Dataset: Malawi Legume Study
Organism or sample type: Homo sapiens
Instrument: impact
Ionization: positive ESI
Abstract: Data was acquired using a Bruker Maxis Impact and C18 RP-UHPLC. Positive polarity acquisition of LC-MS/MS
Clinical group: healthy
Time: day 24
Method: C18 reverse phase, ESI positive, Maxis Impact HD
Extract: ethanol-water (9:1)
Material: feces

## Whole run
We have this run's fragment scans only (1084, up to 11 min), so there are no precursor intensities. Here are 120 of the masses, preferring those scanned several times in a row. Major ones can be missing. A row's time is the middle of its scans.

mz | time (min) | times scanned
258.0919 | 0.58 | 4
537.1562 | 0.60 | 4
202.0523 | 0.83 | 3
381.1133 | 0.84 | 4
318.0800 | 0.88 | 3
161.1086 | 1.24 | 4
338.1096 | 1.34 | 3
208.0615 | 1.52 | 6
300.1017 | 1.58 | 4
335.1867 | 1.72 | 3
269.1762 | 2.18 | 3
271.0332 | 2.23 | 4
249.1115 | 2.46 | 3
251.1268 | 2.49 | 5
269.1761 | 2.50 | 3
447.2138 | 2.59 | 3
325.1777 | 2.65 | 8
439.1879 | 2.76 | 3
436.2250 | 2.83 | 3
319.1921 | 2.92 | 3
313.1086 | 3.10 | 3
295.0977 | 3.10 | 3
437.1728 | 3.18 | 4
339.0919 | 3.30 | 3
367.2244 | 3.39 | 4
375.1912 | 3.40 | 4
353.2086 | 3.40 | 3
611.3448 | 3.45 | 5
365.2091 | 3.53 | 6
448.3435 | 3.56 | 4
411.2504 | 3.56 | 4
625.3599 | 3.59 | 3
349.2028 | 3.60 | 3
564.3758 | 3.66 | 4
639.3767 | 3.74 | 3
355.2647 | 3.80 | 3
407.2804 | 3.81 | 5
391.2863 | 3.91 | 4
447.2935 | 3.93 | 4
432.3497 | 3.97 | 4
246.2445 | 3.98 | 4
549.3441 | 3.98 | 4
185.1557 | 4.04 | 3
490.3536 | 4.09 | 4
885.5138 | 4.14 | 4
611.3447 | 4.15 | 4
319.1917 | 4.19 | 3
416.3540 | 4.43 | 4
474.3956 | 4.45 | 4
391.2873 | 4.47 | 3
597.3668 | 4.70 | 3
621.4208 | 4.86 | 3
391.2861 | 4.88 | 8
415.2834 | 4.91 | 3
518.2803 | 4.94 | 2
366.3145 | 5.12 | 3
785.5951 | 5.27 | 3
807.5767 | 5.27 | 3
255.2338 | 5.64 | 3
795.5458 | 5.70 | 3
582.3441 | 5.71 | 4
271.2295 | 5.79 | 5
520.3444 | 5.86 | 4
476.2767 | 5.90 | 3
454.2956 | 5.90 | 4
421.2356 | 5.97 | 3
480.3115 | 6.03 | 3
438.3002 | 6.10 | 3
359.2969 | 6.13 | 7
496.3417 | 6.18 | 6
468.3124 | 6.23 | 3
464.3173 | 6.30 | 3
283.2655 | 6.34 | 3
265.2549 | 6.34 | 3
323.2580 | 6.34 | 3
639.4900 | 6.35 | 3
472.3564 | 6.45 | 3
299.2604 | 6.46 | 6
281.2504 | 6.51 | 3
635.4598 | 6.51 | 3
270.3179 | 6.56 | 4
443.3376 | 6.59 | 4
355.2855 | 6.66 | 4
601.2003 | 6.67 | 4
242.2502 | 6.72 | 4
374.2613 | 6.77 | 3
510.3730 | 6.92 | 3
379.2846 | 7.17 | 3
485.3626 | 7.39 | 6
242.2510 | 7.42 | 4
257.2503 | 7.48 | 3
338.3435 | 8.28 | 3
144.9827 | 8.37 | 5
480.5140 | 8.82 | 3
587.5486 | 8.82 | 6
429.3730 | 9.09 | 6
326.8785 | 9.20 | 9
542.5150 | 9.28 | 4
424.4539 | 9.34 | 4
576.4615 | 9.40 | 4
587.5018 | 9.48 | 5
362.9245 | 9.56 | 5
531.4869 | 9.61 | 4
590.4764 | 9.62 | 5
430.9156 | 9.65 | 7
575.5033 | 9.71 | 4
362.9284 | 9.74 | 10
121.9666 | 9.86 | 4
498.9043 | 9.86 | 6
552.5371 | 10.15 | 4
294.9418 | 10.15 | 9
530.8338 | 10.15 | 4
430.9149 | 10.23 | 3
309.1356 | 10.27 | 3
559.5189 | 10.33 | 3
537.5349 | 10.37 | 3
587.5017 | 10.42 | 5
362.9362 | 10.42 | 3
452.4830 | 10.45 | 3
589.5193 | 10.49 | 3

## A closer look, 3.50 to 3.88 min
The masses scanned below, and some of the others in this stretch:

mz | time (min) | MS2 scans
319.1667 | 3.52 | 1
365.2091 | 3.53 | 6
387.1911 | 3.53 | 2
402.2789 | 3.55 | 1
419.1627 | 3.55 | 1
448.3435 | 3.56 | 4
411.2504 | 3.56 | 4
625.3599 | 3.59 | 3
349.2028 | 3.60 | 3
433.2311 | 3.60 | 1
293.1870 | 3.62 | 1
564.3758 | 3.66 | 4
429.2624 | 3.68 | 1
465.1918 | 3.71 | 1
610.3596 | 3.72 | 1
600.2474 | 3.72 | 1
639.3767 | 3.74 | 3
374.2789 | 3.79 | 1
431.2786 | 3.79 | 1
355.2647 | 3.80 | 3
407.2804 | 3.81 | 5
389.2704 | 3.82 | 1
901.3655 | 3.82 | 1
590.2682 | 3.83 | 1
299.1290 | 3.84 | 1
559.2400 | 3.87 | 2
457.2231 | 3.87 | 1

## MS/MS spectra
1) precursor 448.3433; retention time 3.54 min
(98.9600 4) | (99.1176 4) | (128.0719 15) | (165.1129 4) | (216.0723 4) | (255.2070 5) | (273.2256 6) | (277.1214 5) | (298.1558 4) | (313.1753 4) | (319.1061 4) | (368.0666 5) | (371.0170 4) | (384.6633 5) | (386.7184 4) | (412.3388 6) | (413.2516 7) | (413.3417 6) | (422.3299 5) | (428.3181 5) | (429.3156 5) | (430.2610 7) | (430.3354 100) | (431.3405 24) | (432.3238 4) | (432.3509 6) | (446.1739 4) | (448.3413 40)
Tentative composition C27H46NO4+.

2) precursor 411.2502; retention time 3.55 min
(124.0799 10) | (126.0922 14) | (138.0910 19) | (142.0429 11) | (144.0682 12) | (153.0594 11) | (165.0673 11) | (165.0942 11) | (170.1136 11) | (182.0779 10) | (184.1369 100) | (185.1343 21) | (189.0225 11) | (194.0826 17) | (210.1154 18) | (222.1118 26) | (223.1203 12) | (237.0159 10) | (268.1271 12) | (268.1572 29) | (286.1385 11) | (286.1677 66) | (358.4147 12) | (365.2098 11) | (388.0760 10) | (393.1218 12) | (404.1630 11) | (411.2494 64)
Tentative composition C21H35N2O6+. This scan alone may not settle the call.

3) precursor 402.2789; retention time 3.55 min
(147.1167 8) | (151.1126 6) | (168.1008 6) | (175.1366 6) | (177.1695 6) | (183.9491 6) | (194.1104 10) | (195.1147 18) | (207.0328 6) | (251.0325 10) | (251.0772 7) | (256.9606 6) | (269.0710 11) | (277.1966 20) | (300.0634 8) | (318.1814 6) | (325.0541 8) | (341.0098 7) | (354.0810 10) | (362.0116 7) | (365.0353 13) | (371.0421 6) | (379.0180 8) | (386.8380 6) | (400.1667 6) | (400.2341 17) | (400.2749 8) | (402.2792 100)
Low-mass fragments fit 151.1126 C10H15O+, 147.1167 C11H15+.

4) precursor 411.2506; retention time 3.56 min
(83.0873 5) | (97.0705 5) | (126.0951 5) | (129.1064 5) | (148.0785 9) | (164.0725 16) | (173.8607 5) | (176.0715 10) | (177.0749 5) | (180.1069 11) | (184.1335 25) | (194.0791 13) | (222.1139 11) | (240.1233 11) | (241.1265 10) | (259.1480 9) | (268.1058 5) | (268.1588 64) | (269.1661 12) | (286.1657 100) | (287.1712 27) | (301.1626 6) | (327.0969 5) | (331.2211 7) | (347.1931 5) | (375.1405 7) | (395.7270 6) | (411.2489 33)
Ion C21H35N2O6+, likely [M+H]+ of C21H34N2O6; structure open. This scan alone may not settle the call.
Peak formulas, by exact mass:
411.2489 C21H35N2O6+ precursor
331.2211 C16H31N2O5+ loss of C5H4O
301.1626 C15H25O6+
286.1657 C14H24NO5+
240.1233 C12H18NO4+
222.1139 C12H16NO3+
184.1335 C10H18NO2+
176.0715 C10H10NO2+

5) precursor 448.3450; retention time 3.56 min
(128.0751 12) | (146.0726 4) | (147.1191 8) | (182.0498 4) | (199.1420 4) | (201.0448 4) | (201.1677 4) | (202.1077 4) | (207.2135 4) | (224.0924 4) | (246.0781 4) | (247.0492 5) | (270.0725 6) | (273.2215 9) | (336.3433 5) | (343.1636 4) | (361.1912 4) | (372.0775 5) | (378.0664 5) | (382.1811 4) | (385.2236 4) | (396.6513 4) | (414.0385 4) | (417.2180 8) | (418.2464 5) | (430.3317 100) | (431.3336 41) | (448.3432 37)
Tentative composition C27H46NO4+. Class: Steroids and steroid derivatives.
Peak formulas, by exact mass:
448.3432 C27H46NO4+ precursor
430.3317 C27H44NO3+ loss of H2O
273.2215 C19H29O+
202.1077 C9H16NO4+

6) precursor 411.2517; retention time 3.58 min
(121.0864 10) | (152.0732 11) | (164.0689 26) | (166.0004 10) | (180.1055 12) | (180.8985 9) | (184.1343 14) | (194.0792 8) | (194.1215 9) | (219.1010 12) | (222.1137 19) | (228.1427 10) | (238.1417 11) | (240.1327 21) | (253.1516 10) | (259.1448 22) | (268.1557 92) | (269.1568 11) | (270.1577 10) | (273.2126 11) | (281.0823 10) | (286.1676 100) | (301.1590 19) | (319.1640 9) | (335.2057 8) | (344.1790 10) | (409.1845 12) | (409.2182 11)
Tentative composition C21H35N2O6+. This scan alone may not settle the call.

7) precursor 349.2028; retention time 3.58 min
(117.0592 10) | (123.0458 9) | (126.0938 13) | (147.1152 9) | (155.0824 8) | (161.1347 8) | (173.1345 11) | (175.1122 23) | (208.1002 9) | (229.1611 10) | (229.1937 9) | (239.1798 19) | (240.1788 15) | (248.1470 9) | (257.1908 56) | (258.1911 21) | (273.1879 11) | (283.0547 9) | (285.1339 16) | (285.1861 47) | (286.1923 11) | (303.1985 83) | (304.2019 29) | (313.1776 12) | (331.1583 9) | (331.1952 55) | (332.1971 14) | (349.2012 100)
Ion C20H29O5+, likely [M+H]+ of C20H28O5; structure open.

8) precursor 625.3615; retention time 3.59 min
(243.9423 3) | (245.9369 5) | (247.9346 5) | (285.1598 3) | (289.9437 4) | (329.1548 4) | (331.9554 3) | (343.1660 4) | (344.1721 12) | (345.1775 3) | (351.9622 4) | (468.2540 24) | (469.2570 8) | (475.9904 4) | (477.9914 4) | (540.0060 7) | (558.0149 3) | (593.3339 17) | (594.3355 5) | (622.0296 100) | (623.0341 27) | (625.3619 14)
Ion formula C34H49N4O7+; adduct and structure open. This scan alone may not settle the call. Some main peaks are unassigned, so the spectrum may be mixed.

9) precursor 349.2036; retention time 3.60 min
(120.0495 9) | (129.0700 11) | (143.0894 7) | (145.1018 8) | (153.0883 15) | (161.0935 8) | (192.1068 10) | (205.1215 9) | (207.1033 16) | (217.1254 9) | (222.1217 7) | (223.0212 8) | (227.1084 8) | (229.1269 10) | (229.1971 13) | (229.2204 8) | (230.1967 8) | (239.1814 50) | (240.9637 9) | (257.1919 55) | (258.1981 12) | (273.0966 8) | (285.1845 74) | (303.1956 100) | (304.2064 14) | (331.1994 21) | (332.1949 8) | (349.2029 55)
Tentative composition C20H29O5+.
Peak formulas, by exact mass:
349.2029 C20H29O5+ precursor
303.1956 C19H27O3+ loss of CH2O2
285.1845 C19H25O2+ loss of CH2O2 + H2O
257.1919 C18H25O+ loss of C2H4O4
239.1814 C18H23+
207.1033 C12H15O3+
205.1215 C13H17O2+
145.1018 C11H13+
129.0700 C10H9+

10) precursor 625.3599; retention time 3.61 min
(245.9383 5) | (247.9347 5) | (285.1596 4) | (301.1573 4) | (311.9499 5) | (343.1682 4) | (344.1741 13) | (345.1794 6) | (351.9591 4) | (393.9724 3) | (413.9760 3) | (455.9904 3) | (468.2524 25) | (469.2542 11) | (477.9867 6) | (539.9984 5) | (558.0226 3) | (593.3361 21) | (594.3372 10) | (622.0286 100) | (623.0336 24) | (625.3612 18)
Ion formula C34H49N4O7+; adduct and structure open. This scan alone may not settle the call. Some main peaks are unassigned, so the spectrum may be mixed.

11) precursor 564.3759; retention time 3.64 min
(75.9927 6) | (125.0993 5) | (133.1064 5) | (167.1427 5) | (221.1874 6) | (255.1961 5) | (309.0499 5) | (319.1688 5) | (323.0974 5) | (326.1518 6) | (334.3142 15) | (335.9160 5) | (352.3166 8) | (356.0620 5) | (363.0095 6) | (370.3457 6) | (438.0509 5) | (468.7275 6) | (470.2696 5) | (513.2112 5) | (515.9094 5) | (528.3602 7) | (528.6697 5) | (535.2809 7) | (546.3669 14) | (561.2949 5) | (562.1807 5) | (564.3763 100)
Tentative composition C28H54NO10+. This scan alone may not settle the call.

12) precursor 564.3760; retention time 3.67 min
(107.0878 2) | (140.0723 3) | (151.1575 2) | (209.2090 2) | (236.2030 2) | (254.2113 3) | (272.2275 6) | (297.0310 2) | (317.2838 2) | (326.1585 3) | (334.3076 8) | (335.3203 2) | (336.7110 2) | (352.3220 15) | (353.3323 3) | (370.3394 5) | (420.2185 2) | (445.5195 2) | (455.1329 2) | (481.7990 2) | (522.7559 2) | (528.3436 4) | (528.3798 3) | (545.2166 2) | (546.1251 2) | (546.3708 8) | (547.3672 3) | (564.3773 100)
Tentative composition C28H54NO10+. This scan alone may not settle the call.

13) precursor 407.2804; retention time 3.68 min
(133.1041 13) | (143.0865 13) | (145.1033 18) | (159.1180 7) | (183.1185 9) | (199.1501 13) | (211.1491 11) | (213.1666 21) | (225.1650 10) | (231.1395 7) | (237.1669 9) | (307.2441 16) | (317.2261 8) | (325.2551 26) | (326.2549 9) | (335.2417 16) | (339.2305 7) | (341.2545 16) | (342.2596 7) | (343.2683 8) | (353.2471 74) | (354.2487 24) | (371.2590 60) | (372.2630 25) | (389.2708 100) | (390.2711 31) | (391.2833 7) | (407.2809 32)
Ion formula C24H39O5+; adduct and structure open. This scan alone may not settle the call.
Peak formulas, by exact mass:
407.2809 C24H39O5+ precursor
389.2708 C24H37O4+ loss of H2O
371.2590 C24H35O3+ loss of 2 H2O
353.2471 C24H33O2+ loss of 3 H2O
339.2305 C23H31O2+
325.2551 C23H33O+
317.2261 C24H29+
307.2441 C23H31+
231.1395 C15H19O2+
211.1491 C16H19+
159.1180 C12H15+
143.0865 C11H11+
Possible structures for C24H38O5 [M+H]+ (probability):
3-alpha-7-beta-12-keto, CC(CCC(=O)O)C1CCC2C3C(O)CC4CC(O)CCC4(C)C3CC(=O)C12C, p=0.09
7-Ketodeoxycholic acid, CC(CCC(=O)O)C1CCC2C3C(=O)CC4CC(O)CCC4(C)C3CC(O)C12C, p=0.06
3alpha,9alpha-Dihydroxy-11-oxo-5beta-cholan-24-oic Acid, CC(CCC(=O)O)C1CCC2C3CCC4CC(O)CCC4(C)C3(O)C(=O)CC12C, p=0.04
CC(CCC(=O)O)C1CCC2C3C(O)CC4CC(O)CCC4(C)C3C(=O)CC12C, p=0.03
something else, p=0.78

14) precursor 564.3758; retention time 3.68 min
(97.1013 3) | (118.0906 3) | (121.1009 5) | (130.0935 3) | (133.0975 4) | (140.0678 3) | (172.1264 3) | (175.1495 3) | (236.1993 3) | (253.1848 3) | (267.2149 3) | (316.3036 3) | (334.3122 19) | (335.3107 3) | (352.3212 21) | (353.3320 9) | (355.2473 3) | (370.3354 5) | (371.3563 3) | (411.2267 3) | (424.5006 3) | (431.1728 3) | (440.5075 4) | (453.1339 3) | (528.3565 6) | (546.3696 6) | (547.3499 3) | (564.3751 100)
Tentative composition C28H54NO10+.

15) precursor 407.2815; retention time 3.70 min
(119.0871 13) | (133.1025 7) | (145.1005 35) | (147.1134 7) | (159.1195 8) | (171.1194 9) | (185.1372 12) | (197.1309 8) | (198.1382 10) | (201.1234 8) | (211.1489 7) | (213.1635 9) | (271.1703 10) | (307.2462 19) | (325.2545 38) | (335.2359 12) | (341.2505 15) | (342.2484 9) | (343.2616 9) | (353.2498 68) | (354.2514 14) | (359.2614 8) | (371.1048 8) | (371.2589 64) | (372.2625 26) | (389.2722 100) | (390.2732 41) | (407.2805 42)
Ion formula C24H39O5+; adduct and structure open. This scan alone may not settle the call.
Peak formulas, by exact mass:
407.2805 C24H39O5+ precursor
371.2589 C24H35O3+ loss of 2 H2O
353.2498 C24H33O2+ loss of 3 H2O
343.2616 C23H35O2+ loss of CH2O2 + H2O
335.2359 C24H31O+
325.2545 C23H33O+
307.2462 C16H35O5+
213.1635 C16H21+
211.1489 C16H19+
145.1005 C11H13+
133.1025 C10H13+

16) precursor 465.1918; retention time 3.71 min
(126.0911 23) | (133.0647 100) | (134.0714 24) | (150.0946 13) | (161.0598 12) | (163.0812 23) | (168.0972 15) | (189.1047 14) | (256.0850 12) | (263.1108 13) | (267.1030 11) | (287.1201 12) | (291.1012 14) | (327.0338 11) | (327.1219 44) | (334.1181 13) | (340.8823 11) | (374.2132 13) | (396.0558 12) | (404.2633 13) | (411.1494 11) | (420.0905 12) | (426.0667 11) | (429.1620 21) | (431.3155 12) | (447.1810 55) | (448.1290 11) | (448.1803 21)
Losses from the precursor: H2O to 447.1810. Candidate ion formulas, none certain: C22H27F2N4O5+ 0.16.

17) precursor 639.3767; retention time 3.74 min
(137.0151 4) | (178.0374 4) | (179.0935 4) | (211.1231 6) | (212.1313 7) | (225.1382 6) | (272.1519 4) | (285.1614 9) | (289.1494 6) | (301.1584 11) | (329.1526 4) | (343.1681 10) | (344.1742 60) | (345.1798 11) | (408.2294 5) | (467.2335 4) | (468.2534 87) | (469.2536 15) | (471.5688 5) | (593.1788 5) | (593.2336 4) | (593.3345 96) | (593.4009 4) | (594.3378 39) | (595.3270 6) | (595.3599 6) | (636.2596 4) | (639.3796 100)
Ion C35H51N4O7+, likely [M+H]+ of C35H50N4O7; structure open. Class: Tetrapyrroles and derivatives.
Peak formulas, by exact mass:
639.3796 C35H51N4O7+ precursor
593.3345 C33H45N4O6+ loss of C2H6O
408.2294 C24H30N3O3+
344.1742 C22H22N3O+
301.1584 C22H21O+
289.1494 C11H21N4O5+
285.1614 C17H21N2O2+
225.1382 C15H17N2+
211.1231 C14H15N2+
179.0935 C8H11N4O+

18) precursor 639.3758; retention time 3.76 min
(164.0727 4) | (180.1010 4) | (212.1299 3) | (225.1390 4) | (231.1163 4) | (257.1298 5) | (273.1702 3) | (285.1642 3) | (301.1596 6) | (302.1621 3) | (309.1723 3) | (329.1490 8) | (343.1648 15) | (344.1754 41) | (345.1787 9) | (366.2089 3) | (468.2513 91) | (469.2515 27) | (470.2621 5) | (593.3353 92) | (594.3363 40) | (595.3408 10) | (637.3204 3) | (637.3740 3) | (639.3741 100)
Ion C35H51N4O7+, likely [M+H]+ of C35H50N4O7; structure open.
Peak formulas, by exact mass:
639.3741 C35H51N4O7+ precursor
593.3353 C33H45N4O6+ loss of C2H6O
470.2621 C26H36N3O5+
468.2513 C26H34N3O5+
344.1754 C22H22N3O+
343.1648 C19H23N2O4+
329.1490 C18H21N2O4+
301.1596 C22H21O+
257.1298 C15H17N2O2+
231.1163 C18H15+
225.1390 C15H17N2+

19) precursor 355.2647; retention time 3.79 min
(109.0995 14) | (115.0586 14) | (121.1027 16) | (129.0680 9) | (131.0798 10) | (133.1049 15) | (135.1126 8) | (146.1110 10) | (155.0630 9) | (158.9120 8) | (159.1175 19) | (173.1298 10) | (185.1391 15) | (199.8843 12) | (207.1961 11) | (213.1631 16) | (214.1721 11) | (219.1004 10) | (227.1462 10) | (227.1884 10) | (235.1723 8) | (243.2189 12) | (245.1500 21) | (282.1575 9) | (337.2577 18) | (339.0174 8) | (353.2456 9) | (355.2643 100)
Tentative composition C24H35O2+. Possibly formed in the source.

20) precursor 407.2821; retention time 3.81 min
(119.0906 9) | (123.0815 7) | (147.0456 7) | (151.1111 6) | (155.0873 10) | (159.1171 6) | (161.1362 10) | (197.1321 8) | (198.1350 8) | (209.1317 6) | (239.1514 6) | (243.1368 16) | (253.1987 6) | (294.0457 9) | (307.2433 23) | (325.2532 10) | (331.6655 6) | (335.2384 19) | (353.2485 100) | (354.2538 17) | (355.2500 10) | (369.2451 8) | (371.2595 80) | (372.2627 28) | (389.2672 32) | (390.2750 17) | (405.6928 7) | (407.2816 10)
Tentatively 3-alpha-7-beta-12-keto, CC(CCC(=O)O)C1CCC2C3C(O)CC4CC(O)CCC4(C)C3CC(=O)C12C (C24H38O5, [M+H]+). Class: Steroids and steroid derivatives.
Peak formulas, by exact mass:
407.2816 C24H39O5+ precursor
389.2672 C24H37O4+ loss of H2O
371.2595 C24H35O3+ loss of 2 H2O
355.2500 C20H35O5+ loss of C4H4
353.2485 C24H33O2+ loss of 3 H2O
335.2384 C24H31O+
325.2532 C23H33O+
307.2433 C23H31+
209.1317 C16H17+
197.1321 C15H17+
159.1171 C12H15+
151.1111 C10H15O+
123.0815 C8H11O+
Possible structures for C24H38O5 [M+H]+ (probability):
3-alpha-7-beta-12-keto, CC(CCC(=O)O)C1CCC2C3C(O)CC4CC(O)CCC4(C)C3CC(=O)C12C, p=0.54
3alpha,12beta-Dihydroxy-11-oxo-5beta-cholan-24-oic Acid, CC(CCC(=O)O)C1CCC2C3CCC4CC(O)CCC4(C)C3C(=O)C(O)C12C, p=0.05
CC(CCC(=O)O)C1CC(=O)C2C3CCC4CC(O)CCC4(C)C3CC(O)C12C, p=0.04
something else, p=0.37

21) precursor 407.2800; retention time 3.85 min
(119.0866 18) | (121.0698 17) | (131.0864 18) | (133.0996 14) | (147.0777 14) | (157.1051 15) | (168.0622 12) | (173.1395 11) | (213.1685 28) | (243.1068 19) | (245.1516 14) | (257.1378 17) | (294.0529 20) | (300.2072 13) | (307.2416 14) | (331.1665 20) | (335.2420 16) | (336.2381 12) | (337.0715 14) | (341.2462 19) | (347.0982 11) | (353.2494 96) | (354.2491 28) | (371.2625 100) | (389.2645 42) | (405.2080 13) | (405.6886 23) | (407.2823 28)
Ion formula C24H39O5+; adduct and structure open.

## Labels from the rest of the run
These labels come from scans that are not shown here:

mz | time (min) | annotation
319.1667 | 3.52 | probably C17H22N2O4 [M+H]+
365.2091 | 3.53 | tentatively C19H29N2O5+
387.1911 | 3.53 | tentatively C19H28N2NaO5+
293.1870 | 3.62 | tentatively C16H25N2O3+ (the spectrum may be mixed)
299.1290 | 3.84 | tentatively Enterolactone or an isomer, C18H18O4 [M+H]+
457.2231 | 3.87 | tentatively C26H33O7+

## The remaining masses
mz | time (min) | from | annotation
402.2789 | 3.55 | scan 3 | unknown
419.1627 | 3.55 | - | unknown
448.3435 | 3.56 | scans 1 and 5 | tentatively C27H46NO4+
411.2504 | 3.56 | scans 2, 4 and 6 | probably C21H34N2O6 [M+H]+
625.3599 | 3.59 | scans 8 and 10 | probably C34H49N4O7+ (the spectrum may be mixed)
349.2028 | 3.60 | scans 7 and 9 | probably C20H28O5 [M+H]+
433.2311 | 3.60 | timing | probably [M+Na]+ of the molecule that gives 411.2504 (C21H34N2O6)
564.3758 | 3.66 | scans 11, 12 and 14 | tentatively C28H54NO10+
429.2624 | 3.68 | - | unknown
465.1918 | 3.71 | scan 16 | unknown
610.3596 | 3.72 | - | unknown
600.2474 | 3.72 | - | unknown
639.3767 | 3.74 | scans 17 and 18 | probably C35H50N4O7 [M+H]+
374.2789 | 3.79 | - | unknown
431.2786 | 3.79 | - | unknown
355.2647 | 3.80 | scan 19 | tentatively C24H35O2+
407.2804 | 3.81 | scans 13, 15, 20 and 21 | tentatively 3-alpha-7-beta-12-keto, C24H38O5 [M+H]+
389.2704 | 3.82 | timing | probably [M+H-H2O]+ of the molecule that gives 407.2804 (tentatively 3-alpha-7-beta-12-keto)
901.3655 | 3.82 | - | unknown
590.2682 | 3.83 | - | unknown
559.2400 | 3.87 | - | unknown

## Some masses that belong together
- At 3.56 min, 2 masses probably come from one molecule, C21H34N2O6: 411.2504 [M+H]+ and 433.2311 [M+Na]+.
- At 3.81 min, 2 masses probably come from one molecule, tentatively 3-alpha-7-beta-12-keto (C24H38O5): 407.2804 [M+H]+ and 389.2704 [M+H-H2O]+.